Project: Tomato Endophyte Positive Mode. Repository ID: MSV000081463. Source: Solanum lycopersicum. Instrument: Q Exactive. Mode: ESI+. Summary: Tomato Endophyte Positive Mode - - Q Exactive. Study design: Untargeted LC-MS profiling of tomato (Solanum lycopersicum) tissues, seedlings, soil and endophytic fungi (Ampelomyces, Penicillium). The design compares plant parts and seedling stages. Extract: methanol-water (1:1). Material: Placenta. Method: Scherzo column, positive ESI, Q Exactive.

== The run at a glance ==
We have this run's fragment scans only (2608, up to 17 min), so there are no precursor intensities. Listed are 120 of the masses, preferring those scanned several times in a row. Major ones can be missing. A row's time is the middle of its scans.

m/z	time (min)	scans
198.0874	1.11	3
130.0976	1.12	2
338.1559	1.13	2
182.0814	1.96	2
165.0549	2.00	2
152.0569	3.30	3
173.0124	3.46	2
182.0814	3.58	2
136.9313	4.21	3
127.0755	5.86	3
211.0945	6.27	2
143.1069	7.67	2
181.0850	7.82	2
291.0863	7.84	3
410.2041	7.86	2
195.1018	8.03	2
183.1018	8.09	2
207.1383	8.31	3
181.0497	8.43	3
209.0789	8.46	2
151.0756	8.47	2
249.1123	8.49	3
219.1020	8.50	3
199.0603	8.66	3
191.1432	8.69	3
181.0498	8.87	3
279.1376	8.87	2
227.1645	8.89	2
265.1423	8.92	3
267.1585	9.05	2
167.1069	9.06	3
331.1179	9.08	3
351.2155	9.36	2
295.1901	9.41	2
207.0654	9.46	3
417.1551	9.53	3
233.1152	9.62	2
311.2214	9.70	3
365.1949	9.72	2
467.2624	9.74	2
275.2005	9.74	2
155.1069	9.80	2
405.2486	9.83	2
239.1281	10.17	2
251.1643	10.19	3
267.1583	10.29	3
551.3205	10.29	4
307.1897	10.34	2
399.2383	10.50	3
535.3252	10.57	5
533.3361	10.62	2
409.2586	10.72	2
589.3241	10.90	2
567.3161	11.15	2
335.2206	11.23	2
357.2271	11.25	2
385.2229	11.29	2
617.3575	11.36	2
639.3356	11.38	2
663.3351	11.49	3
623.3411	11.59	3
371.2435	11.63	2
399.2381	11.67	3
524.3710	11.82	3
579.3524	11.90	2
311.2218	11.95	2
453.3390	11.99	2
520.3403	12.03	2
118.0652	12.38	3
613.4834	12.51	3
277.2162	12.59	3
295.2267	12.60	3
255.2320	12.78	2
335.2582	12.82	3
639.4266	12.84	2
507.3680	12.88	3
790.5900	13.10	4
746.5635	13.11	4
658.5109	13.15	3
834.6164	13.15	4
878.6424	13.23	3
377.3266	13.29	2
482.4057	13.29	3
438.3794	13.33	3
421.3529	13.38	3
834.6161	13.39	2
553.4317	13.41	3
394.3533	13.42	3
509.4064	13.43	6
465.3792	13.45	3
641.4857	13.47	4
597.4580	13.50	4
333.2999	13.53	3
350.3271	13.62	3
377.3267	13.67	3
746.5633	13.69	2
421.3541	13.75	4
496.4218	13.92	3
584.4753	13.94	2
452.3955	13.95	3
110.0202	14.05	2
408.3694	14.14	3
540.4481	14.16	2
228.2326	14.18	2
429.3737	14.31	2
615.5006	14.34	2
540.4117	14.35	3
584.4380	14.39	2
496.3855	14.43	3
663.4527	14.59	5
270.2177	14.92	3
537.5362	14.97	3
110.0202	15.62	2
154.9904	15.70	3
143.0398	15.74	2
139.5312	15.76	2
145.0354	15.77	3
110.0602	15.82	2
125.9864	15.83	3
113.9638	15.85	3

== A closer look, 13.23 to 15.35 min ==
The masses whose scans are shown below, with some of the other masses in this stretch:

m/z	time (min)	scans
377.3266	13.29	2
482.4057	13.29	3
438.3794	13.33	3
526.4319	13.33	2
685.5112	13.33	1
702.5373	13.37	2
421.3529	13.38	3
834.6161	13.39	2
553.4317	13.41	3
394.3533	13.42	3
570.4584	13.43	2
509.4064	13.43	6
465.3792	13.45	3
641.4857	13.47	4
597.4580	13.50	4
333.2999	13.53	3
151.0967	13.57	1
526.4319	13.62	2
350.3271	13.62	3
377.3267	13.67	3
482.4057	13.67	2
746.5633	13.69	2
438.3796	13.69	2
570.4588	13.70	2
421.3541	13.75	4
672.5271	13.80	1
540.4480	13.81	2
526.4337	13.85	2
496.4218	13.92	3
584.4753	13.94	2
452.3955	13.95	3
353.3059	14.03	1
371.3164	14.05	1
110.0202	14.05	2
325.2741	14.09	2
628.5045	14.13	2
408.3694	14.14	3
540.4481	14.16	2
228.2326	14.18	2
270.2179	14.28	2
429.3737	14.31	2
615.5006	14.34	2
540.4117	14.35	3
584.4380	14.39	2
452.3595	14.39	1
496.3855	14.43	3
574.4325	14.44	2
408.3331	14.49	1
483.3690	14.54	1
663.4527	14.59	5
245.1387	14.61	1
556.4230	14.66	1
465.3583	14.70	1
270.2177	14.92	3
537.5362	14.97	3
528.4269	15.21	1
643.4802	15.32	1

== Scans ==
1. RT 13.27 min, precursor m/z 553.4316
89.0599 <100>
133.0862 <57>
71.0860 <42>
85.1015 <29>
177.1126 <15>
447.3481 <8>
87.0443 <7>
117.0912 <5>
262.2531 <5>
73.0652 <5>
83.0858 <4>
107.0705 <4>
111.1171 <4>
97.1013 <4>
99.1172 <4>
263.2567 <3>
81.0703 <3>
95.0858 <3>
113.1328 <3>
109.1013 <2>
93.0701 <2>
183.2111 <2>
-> C29H61O9+; most likely C29H60O9 as [M+H]+. No structure assigned. (p = 0.97). Likely class: Organooxygen compounds.
Structure candidates for C29H60O9 [M+H]+, most likely first: CCCCCCCCCCCCCOCCOCCOCCOCCOCCOCCOCCOCCO, p=0.27 | CCCCCCC(C)CCCCCOCCOCCOCCOCCOCCOCCOCCOCCO (in silico), p=0.03 | not listed, p=0.70
Peaks: m/z 177.1126 C8H17O4+ | m/z 133.0862 C6H13O3+ | m/z 117.0912 C6H13O2+ | m/z 107.0705 C4H11O3+ | m/z 89.0599 C4H9O2+ | m/z 87.0443 C4H7O2+ | m/z 85.1015 C6H13+ | m/z 83.0858 C6H11+ | m/z 73.0652 C4H9O+ | m/z 71.0860 C5H11+

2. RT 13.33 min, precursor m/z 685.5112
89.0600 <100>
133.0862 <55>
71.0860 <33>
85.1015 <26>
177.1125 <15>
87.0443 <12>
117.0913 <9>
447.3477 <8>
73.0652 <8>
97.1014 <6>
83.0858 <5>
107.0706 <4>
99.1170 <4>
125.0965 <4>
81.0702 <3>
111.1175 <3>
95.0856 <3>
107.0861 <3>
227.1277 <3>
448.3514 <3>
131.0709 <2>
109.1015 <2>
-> C35H73O12+; most likely C35H72O12 as [M+H]+. No structure assigned. (p = 0.96). Likely class: Organooxygen compounds.
Peaks: m/z 177.1125 C8H17O4+ | m/z 133.0862 C6H13O3+ | m/z 125.0965 C8H13O+ | m/z 117.0913 C6H13O2+ | m/z 107.0706 C4H11O3+ | m/z 99.1170 C7H15+ | m/z 97.1014 C7H13+ | m/z 89.0600 C4H9O2+ | m/z 87.0443 C4H7O2+ | m/z 85.1015 C6H13+ | m/z 83.0858 C6H11+ | m/z 73.0652 C4H9O+ | m/z 71.0860 C5H11+

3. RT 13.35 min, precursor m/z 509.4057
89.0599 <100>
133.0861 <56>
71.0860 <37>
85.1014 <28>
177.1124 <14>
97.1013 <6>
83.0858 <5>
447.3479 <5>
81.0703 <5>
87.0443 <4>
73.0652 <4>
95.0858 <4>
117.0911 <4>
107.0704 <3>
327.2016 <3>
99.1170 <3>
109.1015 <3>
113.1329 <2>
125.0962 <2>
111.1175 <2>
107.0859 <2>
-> C27H57O8+; most likely C27H56O8 as [M+H]+. No structure assigned. (p = 0.96). Likely class: Organooxygen compounds.
Peaks: m/z 97.1013 C7H13+ | m/z 87.0443 C4H7O2+ | m/z 85.1014 C6H13+ | m/z 83.0858 C6H11+ | m/z 81.0703 C6H9+ | m/z 71.0860 C5H11+

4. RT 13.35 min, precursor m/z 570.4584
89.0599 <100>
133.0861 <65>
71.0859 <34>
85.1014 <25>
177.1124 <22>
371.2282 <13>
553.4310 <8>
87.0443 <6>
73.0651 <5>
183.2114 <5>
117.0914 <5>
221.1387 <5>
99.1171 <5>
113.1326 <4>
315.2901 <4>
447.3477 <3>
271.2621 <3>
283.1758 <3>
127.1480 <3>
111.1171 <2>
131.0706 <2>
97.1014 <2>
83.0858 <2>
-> Elutes with scan 1, and together they fit one molecule, C29H60O9, as [M+H]+ there and [M+NH4]+ here. [M+NH4]+ of C29H60O9; a weak lead is CCCCCCCCCCCCCOCCOCCOCCOCCOCCOCCOCCOCCO or something close to it. (p = 0.52). Likely class: Organooxygen compounds.
Structure candidates for C29H60O9 [M+NH4]+, most likely first: CCCCCCCCCCCCCOCCOCCOCCOCCOCCOCCOCCOCCO, p=0.41 | CC(C)CCCCCCCCCCOCCOCCOCCOCCOCCOCCOCCOCCO, p=0.10 | not listed, p=0.49
Peaks: m/z 553.4310 C29H61O9+ | m/z 371.2282 C16H35O9+ | m/z 221.1387 C10H21O5+ | m/z 183.2114 C13H27+ | m/z 177.1124 C8H17O4+ | m/z 133.0861 C6H13O3+ | m/z 117.0914 C6H13O2+ | m/z 113.1326 C8H17+ | m/z 99.1171 C7H15+ | m/z 89.0599 C4H9O2+ | m/z 87.0443 C4H7O2+ | m/z 85.1014 C6H13+ | m/z 73.0651 C4H9O+ | m/z 71.0859 C5H11+

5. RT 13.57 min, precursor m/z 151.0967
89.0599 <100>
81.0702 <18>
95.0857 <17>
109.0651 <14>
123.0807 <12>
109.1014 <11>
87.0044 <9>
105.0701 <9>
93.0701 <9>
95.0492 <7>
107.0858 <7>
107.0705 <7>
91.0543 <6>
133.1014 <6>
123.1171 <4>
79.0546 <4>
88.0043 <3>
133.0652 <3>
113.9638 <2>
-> The ion is C6H15O4+. (p = 1.00). Likely class: Organooxygen compounds. Possibly formed in the source.
Peaks: m/z 107.0705 C4H11O3+ | m/z 89.0599 C4H9O2+ | m/z 79.0546 C6H7+

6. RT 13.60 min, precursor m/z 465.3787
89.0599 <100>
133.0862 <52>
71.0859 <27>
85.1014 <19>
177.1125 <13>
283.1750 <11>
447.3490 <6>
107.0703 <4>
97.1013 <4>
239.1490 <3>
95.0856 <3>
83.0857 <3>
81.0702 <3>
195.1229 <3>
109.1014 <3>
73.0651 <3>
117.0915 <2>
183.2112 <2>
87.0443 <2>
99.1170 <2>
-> C25H53O7+; most likely C25H52O7 as [M+H]+. No structure assigned. (p = 0.96). Likely class: Organooxygen compounds.
Peaks: m/z 283.1750 C12H27O7+ | m/z 85.1014 C6H13+ | m/z 71.0859 C5H11+

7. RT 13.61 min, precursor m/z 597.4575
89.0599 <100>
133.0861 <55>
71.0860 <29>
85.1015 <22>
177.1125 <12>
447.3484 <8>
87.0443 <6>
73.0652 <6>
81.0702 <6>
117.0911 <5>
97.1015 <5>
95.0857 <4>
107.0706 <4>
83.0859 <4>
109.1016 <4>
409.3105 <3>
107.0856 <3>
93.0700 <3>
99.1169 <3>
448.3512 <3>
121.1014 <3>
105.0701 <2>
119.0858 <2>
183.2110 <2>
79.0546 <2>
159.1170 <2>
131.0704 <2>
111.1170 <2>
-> C31H65O10+; most likely C31H64O10 as [M+H]+. No structure assigned. (p = 0.95). Likely class: Organooxygen compounds.
Structure candidates for C31H64O10 [M+H]+, most likely first: CCCCCCCCCCCCCOCCOCCOCCOCCOCCOCCOCCOCCOCCO, p=0.29 | CC(C)CCCCCCCCCCOCCOCCOCCOCCOCCOCCOCCOCCOCCO, p=0.06 | CCCCCCCCCCC(C)COCCOCCOCCOCCOCCOCCOCCOCCOCCO, p=0.03 | not listed, p=0.62
Peaks: m/z 177.1125 C8H17O4+ | m/z 133.0861 C6H13O3+ | m/z 117.0911 C6H13O2+ | m/z 107.0706 C4H11O3+ | m/z 97.1015 C7H13+ | m/z 95.0857 C7H11+ | m/z 89.0599 C4H9O2+ | m/z 87.0443 C4H7O2+ | m/z 85.1015 C6H13+ | m/z 81.0702 C6H9+ | m/z 73.0652 C4H9O+ | m/z 71.0860 C5H11+

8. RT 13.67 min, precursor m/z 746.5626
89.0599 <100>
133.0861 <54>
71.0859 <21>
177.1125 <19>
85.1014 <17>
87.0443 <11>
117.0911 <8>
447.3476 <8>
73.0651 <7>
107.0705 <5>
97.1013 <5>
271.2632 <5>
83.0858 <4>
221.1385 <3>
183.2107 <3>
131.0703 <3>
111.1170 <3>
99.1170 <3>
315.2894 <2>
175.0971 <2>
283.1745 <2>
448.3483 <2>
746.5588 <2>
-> C37H80NO13+; most likely C37H76O13 as [M+NH4]+. No structure assigned. (p = 0.94). Likely class: Organooxygen compounds.
Peaks: m/z 746.5588 C37H80NO13+ (precursor) | m/z 271.2632 C17H35O2+ | m/z 177.1125 C8H17O4+ | m/z 133.0861 C6H13O3+ | m/z 117.0911 C6H13O2+ | m/z 107.0705 C4H11O3+ | m/z 97.1013 C7H13+ | m/z 89.0599 C4H9O2+ | m/z 87.0443 C4H7O2+ | m/z 85.1014 C6H13+ | m/z 73.0651 C4H9O+ | m/z 71.0859 C5H11+

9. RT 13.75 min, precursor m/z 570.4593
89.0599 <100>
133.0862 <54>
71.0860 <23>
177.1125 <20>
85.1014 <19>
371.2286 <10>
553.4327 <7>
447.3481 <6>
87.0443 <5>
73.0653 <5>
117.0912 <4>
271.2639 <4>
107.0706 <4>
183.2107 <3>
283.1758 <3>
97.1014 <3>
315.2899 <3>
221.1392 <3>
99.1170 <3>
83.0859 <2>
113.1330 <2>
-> Level 3: related to the [M+NH4]+ ion of Polidocanol, CCCCCCCCCCCCOCCOCCOCCOCCOCCOCCOCCOCCOCCO, with -CH2O (-30.0106 Da). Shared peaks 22, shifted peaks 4. Ion C29H64NO9+, neutral C29H60O9. Treat the relationship as a lead only.
Peaks: m/z 553.4327 C29H61O9+ | m/z 371.2286 C16H35O9+ | m/z 283.1758 C12H27O7+ | m/z 271.2639 C17H35O2+ | m/z 221.1392 C10H21O5+ | m/z 183.2107 C13H27+ | m/z 177.1125 C8H17O4+ | m/z 133.0862 C6H13O3+ | m/z 117.0912 C6H13O2+ | m/z 113.1330 C8H17+ | m/z 107.0706 C4H11O3+ | m/z 99.1170 C7H15+ | m/z 97.1014 C7H13+ | m/z 89.0599 C4H9O2+ | m/z 87.0443 C4H7O2+ | m/z 85.1014 C6H13+ | m/z 83.0859 C6H11+ | m/z 73.0653 C4H9O+ | m/z 71.0860 C5H11+

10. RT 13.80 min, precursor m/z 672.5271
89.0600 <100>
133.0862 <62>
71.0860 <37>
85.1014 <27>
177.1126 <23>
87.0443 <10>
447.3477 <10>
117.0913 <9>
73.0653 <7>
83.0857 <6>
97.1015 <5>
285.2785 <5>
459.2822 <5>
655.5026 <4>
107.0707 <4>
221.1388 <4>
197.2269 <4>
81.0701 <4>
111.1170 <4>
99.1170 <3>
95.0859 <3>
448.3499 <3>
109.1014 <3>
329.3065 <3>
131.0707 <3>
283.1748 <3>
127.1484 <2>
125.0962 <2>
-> C34H74NO11+; most likely C34H70O11 as [M+NH4]+. No structure assigned. (p = 0.98). Likely class: Organooxygen compounds.
Structure candidates for C34H70O11 [M+NH4]+, most likely first: CCCCCCCCCCCCCCOCCOCCOCCOCCOCCOCCOCCOCCOCCOCCO, p=0.50 | not listed, p=0.50
Peaks: m/z 655.5026 C34H71O11+ | m/z 459.2822 C20H43O11+ | m/z 285.2785 C18H37O2+ | m/z 177.1126 C8H17O4+ | m/z 133.0862 C6H13O3+ | m/z 117.0913 C6H13O2+ | m/z 107.0707 C4H11O3+ | m/z 97.1015 C7H13+ | m/z 89.0600 C4H9O2+ | m/z 87.0443 C4H7O2+ | m/z 85.1014 C6H13+ | m/z 83.0857 C6H11+ | m/z 73.0653 C4H9O+ | m/z 71.0860 C5H11+

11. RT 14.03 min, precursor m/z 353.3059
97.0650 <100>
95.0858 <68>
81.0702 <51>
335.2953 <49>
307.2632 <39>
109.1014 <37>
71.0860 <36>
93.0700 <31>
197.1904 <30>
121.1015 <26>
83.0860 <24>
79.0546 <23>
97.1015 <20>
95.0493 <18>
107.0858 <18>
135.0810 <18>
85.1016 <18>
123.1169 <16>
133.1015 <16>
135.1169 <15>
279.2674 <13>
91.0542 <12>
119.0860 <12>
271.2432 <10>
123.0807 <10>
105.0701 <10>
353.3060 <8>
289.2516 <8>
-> Level 3: related to the [M+H-H2O]+ ion of 8-hydroxy-8-(3-octyloxiran-2-yl)octanoic acid, CCCCCCCCC1OC1C(O)CCCCCCC(=O)O, with +C4H8 (+56.0626 Da). 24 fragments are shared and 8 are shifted. Ion formula C22H41O3+. Treat the relationship as a lead only.
Peaks: m/z 353.3060 C22H41O3+ (precursor) | m/z 335.2953 C22H39O2+ | m/z 197.1904 C13H25O+ | m/z 135.1169 C10H15+ | m/z 123.1169 C9H15+ | m/z 123.0807 C8H11O+ | m/z 121.1015 C9H13+ | m/z 119.0860 C9H11+ | m/z 109.1014 C8H13+ | m/z 107.0858 C8H11+ | m/z 105.0701 C8H9+ | m/z 97.1015 C7H13+ | m/z 97.0650 C6H9O+ | m/z 95.0858 C7H11+ | m/z 93.0700 C7H9+ | m/z 85.1016 C6H13+ | m/z 83.0860 C6H11+ | m/z 81.0702 C6H9+ | m/z 79.0546 C6H7+ | m/z 71.0860 C5H11+

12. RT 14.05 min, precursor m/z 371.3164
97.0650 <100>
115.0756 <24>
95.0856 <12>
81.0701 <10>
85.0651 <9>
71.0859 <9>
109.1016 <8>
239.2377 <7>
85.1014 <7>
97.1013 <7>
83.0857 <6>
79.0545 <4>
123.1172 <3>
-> Ion formula probably C22H43O4+. This ion alone may not settle the call. (p = 0.76).
Peaks: m/z 239.2377 C16H31O+ | m/z 115.0756 C6H11O2+ | m/z 109.1016 C8H13+ | m/z 97.1013 C7H13+ | m/z 97.0650 C6H9O+ | m/z 95.0856 C7H11+ | m/z 85.1014 C6H13+ | m/z 85.0651 C5H9O+ | m/z 83.0857 C6H11+ | m/z 81.0701 C6H9+ | m/z 71.0859 C5H11+

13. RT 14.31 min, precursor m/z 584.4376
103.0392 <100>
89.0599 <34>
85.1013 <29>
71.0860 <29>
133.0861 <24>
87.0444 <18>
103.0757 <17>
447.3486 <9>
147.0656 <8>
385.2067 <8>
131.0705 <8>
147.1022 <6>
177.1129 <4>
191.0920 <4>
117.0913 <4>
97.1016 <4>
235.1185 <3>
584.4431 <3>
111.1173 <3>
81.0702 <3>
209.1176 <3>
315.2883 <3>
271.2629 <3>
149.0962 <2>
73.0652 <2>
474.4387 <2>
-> C29H62NO10+; most likely C29H58O10 as [M+NH4]+. No structure assigned. (p = 0.97). Likely class: Carboxylic acids and derivatives.
Structure candidates for C29H58O10 [M+NH4]+, most likely first: CCCCCCCCCCCCCOCCOCCOCCOCCOCCOCCOCCOCC(=O)O, p=0.50 | not listed, p=0.50
Peaks: m/z 584.4431 C29H62NO10+ (precursor) | m/z 385.2067 C16H33O10+ | m/z 147.1022 C7H15O3+ | m/z 147.0656 C6H11O4+ | m/z 133.0861 C6H13O3+ | m/z 131.0705 C6H11O3+ | m/z 103.0757 C5H11O2+ | m/z 103.0392 C4H7O3+ | m/z 89.0599 C4H9O2+ | m/z 87.0444 C4H7O2+ | m/z 85.1013 C6H13+ | m/z 71.0860 C5H11+

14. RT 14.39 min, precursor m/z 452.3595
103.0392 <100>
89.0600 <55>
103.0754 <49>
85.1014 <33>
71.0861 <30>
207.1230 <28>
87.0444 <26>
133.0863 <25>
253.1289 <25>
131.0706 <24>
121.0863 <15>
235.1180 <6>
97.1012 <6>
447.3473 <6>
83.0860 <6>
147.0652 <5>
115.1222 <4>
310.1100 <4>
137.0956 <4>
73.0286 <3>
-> C23H50NO7+; most likely C23H46O7 as [M+NH4]+. No structure assigned. (p = 0.96). Likely class: Carboxylic acids and derivatives.
Peaks: m/z 253.1289 C10H21O7+ | m/z 235.1180 C10H19O6+ | m/z 207.1230 C9H19O5+ | m/z 147.0652 C6H11O4+ | m/z 133.0863 C6H13O3+ | m/z 131.0706 C6H11O3+ | m/z 121.0863 C5H13O3+ | m/z 103.0754 C5H11O2+ | m/z 103.0392 C4H7O3+ | m/z 97.1012 C7H13+ | m/z 89.0600 C4H9O2+ | m/z 87.0444 C4H7O2+ | m/z 85.1014 C6H13+ | m/z 83.0860 C6H11+ | m/z 71.0861 C5H11+

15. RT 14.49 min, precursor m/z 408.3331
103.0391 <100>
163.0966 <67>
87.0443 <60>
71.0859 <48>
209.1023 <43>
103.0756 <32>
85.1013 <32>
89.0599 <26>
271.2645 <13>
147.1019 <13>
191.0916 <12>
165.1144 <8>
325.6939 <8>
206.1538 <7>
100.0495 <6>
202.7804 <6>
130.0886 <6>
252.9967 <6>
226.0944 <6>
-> C21H46NO6+; most likely C21H42O6 as [M+NH4]+. No structure assigned. (p = 0.95).
Structure candidates for C21H42O6 [M+NH4]+, most likely first: 2-[2-[2-(2-tridecoxyethoxy)ethoxy]ethoxy]acetic acid, CCCCCCCCCCCCCOCCOCCOCCOCC(=O)O, p=0.52 | tridecyl 2-[2-[2-(2-hydroxyethoxy)ethoxy]ethoxy]acetate, CCCCCCCCCCCCCOC(=O)COCCOCCOCCO, p=0.14 | not listed, p=0.34
Peaks: m/z 271.2645 C17H35O2+ | m/z 209.1023 C8H17O6+ | m/z 206.1538 C13H20NO+ | m/z 191.0916 C8H15O5+ | m/z 163.0966 C7H15O4+ | m/z 147.1019 C7H15O3+ | m/z 103.0756 C5H11O2+ | m/z 103.0391 C4H7O3+ | m/z 87.0443 C4H7O2+ | m/z 85.1013 C6H13+ | m/z 71.0859 C5H11+

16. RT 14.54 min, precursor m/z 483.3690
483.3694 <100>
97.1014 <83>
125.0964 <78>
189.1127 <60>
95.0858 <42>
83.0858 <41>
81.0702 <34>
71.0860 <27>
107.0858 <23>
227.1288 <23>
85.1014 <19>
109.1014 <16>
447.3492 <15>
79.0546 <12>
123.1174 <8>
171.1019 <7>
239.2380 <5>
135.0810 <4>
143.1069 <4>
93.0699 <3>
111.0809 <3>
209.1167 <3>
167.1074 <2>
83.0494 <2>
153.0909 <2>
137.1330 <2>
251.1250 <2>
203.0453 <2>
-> Precursor ion composition C28H51O6+; no structure assigned.
Peaks: m/z 483.3694 C28H51O6+ (precursor) | m/z 447.3492 C28H47O4+ | m/z 239.2380 C16H31O+ | m/z 227.1288 C12H19O4+ | m/z 189.1127 C9H17O4+ | m/z 171.1019 C9H15O3+ | m/z 143.1069 C8H15O2+ | m/z 135.0810 C9H11O+ | m/z 125.0964 C8H13O+ | m/z 123.1174 C9H15+ | m/z 109.1014 C8H13+ | m/z 107.0858 C8H11+ | m/z 97.1014 C7H13+ | m/z 95.0858 C7H11+ | m/z 93.0699 C7H9+ | m/z 85.1014 C6H13+ | m/z 83.0858 C6H11+ | m/z 81.0702 C6H9+ | m/z 79.0546 C6H7+ | m/z 71.0860 C5H11+

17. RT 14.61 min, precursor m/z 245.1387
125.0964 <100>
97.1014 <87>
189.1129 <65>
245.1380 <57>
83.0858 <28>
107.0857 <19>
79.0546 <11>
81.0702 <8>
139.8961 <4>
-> The ion is C12H21O5+. (p = 0.99).
Peaks: m/z 245.1380 C12H21O5+ (precursor) | m/z 189.1129 C9H17O4+ | m/z 125.0964 C8H13O+ | m/z 107.0857 C8H11+ | m/z 97.1014 C7H13+ | m/z 83.0858 C6H11+ | m/z 81.0702 C6H9+ | m/z 79.0546 C6H7+

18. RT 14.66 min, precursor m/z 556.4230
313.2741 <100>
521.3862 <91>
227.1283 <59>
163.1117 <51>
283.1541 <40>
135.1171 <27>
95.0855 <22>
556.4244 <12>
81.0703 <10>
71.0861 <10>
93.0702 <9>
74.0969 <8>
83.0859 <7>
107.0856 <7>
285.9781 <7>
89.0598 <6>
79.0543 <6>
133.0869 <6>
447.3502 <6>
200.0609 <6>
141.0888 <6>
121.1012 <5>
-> C31H58NO7+; most likely C31H54O7 as [M+NH4]+. No structure assigned. (p = 0.97). Likely class: Glycerolipids.
Peaks: m/z 556.4244 C31H58NO7+ (precursor) | m/z 521.3862 C31H53O6+ | m/z 313.2741 C19H37O3+ | m/z 283.1541 C15H23O5+ | m/z 227.1283 C12H19O4+ | m/z 163.1117 C11H15O+ | m/z 135.1171 C10H15+ | m/z 121.1012 C9H13+ | m/z 107.0856 C8H11+ | m/z 95.0855 C7H11+ | m/z 93.0702 C7H9+ | m/z 83.0859 C6H11+ | m/z 81.0703 C6H9+ | m/z 79.0543 C6H7+ | m/z 71.0861 C5H11+

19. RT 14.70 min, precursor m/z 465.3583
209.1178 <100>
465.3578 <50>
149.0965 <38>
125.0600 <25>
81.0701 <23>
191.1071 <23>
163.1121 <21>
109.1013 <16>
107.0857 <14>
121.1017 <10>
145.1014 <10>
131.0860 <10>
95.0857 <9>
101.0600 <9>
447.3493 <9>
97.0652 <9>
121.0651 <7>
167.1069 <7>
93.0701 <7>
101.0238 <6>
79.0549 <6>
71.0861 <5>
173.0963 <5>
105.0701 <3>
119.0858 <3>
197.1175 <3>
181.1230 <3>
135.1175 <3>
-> C28H49O5+ fits the precursor's mass; [M+H]+ of C28H48O5. Structure not assigned.
Peaks: m/z 465.3578 C28H49O5+ (precursor) | m/z 447.3493 C28H47O4+ | m/z 209.1178 C12H17O3+ | m/z 191.1071 C12H15O2+ | m/z 173.0963 C12H13O+ | m/z 167.1069 C10H15O2+ | m/z 163.1121 C11H15O+ | m/z 149.0965 C10H13O+ | m/z 145.1014 C11H13+ | m/z 131.0860 C10H11+ | m/z 125.0600 C7H9O2+ | m/z 121.1017 C9H13+ | m/z 121.0651 C8H9O+ | m/z 109.1013 C8H13+ | m/z 107.0857 C8H11+ | m/z 101.0600 C5H9O2+ | m/z 101.0238 C4H5O3+ | m/z 97.0652 C6H9O+ | m/z 95.0857 C7H11+ | m/z 93.0701 C7H9+ | m/z 81.0701 C6H9+ | m/z 79.0549 C6H7+ | m/z 71.0861 C5H11+

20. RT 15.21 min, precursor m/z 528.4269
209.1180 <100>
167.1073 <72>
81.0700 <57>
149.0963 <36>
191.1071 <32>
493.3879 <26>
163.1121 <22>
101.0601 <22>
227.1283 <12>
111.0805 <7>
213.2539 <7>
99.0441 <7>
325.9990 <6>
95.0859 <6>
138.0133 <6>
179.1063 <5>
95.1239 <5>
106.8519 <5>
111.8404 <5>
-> The ion is C30H58NO6+. (p = 0.98).
Peaks: m/z 493.3879 C30H53O5+ | m/z 227.1283 C12H19O4+ | m/z 209.1180 C12H17O3+ | m/z 191.1071 C12H15O2+ | m/z 179.1063 C11H15O2+ | m/z 167.1073 C10H15O2+ | m/z 163.1121 C11H15O+ | m/z 149.0963 C10H13O+ | m/z 111.0805 C7H11O+ | m/z 101.0601 C5H9O2+ | m/z 99.0441 C5H7O2+ | m/z 95.0859 C7H11+ | m/z 81.0700 C6H9+

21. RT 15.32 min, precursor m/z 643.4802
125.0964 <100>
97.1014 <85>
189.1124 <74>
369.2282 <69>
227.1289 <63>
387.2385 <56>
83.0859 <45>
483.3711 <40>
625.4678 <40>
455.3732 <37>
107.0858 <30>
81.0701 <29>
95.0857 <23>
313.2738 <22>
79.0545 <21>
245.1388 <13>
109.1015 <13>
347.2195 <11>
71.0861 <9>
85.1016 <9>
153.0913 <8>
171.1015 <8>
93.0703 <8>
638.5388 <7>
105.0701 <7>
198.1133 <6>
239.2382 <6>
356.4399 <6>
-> C36H67O9+; most likely C36H66O9 as [M+H]+. No structure assigned. (p = 0.98).
Peaks: m/z 625.4678 C36H65O8+ | m/z 483.3711 C28H51O6+ | m/z 455.3732 C27H51O5+ | m/z 387.2385 C20H35O7+ | m/z 369.2282 C20H33O6+ | m/z 313.2738 C19H37O3+ | m/z 245.1388 C12H21O5+ | m/z 239.2382 C16H31O+ | m/z 227.1289 C12H19O4+ | m/z 189.1124 C9H17O4+ | m/z 171.1015 C9H15O3+ | m/z 153.0913 C9H13O2+ | m/z 125.0964 C8H13O+ | m/z 109.1015 C8H13+ | m/z 107.0858 C8H11+ | m/z 105.0701 C8H9+ | m/z 97.1014 C7H13+ | m/z 95.0857 C7H11+ | m/z 93.0703 C7H9+ | m/z 85.1016 C6H13+ | m/z 83.0859 C6H11+ | m/z 81.0701 C6H9+ | m/z 79.0545 C6H7+ | m/z 71.0861 C5H11+

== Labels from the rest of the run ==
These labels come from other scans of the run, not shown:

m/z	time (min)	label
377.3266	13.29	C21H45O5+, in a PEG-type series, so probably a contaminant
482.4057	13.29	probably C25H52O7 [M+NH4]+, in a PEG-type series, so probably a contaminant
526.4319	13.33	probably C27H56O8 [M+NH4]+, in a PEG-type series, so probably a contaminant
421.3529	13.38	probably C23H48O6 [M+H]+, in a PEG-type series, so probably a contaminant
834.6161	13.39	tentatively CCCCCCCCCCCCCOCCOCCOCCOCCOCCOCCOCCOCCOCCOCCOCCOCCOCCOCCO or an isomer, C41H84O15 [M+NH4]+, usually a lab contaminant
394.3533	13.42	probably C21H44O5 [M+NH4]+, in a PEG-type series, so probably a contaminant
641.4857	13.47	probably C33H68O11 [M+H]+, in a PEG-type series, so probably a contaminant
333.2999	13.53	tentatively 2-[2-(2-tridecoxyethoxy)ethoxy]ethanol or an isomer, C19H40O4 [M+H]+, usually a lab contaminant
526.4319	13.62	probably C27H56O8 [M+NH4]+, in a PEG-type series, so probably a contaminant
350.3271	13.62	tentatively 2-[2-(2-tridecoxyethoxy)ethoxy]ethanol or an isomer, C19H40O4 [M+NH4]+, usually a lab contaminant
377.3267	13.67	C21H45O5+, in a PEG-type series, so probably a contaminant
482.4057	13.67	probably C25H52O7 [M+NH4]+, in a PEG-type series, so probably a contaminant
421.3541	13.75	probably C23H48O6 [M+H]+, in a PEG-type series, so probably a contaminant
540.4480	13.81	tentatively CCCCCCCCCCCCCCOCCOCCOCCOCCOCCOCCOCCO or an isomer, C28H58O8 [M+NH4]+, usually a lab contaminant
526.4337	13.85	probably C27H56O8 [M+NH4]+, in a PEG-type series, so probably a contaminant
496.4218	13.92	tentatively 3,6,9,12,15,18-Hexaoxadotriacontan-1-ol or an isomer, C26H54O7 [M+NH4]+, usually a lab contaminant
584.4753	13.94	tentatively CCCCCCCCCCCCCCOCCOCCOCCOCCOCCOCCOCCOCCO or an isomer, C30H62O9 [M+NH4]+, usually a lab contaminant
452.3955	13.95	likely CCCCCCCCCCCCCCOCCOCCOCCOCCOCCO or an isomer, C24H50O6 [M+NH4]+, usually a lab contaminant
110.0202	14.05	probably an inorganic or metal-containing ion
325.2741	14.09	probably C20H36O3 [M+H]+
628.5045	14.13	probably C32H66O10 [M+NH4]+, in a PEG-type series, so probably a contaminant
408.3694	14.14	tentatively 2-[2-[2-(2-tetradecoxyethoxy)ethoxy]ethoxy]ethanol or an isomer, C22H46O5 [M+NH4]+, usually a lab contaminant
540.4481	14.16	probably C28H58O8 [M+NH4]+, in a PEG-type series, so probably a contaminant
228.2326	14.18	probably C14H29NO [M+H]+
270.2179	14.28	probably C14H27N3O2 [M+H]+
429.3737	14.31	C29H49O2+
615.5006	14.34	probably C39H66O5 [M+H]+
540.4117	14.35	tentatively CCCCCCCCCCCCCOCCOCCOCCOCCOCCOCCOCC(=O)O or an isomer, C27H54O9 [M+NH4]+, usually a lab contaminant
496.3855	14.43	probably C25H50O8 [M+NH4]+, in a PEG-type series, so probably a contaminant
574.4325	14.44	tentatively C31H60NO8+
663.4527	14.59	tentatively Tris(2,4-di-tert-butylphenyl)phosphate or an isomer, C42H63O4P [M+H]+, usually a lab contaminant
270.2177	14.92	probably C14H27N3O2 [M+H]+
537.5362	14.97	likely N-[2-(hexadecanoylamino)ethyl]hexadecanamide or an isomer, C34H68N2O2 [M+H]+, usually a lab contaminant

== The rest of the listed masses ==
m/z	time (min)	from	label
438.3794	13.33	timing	probably [M+NH4]+ of the molecule that gives 421.3529 (C23H48O6), in a PEG-type series, so probably a contaminant
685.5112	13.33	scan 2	probably C35H72O12 [M+H]+, in a PEG-type series, so probably a contaminant
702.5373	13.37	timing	probably [M+NH4]+ of the molecule that gives 685.5112 (C35H72O12), in a PEG-type series, so probably a contaminant
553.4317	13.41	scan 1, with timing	probably [M+H]+ of the molecule that gives 570.4584 (tentatively CCCCCCCCCCCCCOCCOCCOCCOCCOCCOCCOCCOCCO or an isomer), usually a lab contaminant
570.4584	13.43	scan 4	tentatively CCCCCCCCCCCCCOCCOCCOCCOCCOCCOCCOCCOCCO or an isomer, C29H60O9 [M+NH4]+, usually a lab contaminant
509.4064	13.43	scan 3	probably C27H56O8 [M+H]+, in a PEG-type series, so probably a contaminant
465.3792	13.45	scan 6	probably C25H52O7 [M+H]+, in a PEG-type series, so probably a contaminant
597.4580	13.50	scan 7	probably C31H64O10 [M+H]+, in a PEG-type series, so probably a contaminant
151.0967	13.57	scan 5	C6H15O4+
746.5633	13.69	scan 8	probably C37H76O13 [M+NH4]+, in a PEG-type series, so probably a contaminant
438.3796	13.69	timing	probably [M+NH4]+ of the molecule that gives 421.3541 (C23H48O6), in a PEG-type series, so probably a contaminant
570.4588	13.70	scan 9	probably C29H60O9 [M+NH4]+, in a PEG-type series, so probably a contaminant
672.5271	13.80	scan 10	probably C34H70O11 [M+NH4]+, in a PEG-type series, so probably a contaminant
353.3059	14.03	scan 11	C22H41O3+
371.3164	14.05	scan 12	tentatively C22H43O4+
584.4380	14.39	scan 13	probably C29H58O10 [M+NH4]+, in a PEG-type series, so probably a contaminant
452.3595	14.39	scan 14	probably C23H46O7 [M+NH4]+, in a PEG-type series, so probably a contaminant
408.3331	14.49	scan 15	probably C21H42O6 [M+NH4]+, in a PEG-type series, so probably a contaminant
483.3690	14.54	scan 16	C28H51O6+
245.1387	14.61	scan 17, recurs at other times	C12H21O5+ (perhaps background, or a peak's tail)
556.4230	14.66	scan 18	probably C31H54O7 [M+NH4]+
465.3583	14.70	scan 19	probably C28H48O5 [M+H]+
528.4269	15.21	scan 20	C30H58NO6+
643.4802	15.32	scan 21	probably C36H66O9 [M+H]+

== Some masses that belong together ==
- At 13.33 min, 2 masses probably come from one molecule, C35H72O12, in a PEG-type series, so probably a contaminant: 685.5112 [M+H]+ and 702.5373 [M+NH4]+.
- At 13.38 min, 2 masses probably come from one molecule, C23H48O6, in a PEG-type series, so probably a contaminant: 421.3529 [M+H]+ and 438.3794 [M+NH4]+.
- At 13.43 min, 2 masses probably come from one molecule, tentatively CCCCCCCCCCCCCOCCOCCOCCOCCOCCOCCOCCOCCO or an isomer (C29H60O9), usually a lab contaminant: 570.4584 [M+NH4]+ and 553.4317 [M+H]+.
- At 13.75 min, 2 masses probably come from one molecule, C23H48O6, in a PEG-type series, so probably a contaminant: 421.3541 [M+H]+ and 438.3796 [M+NH4]+.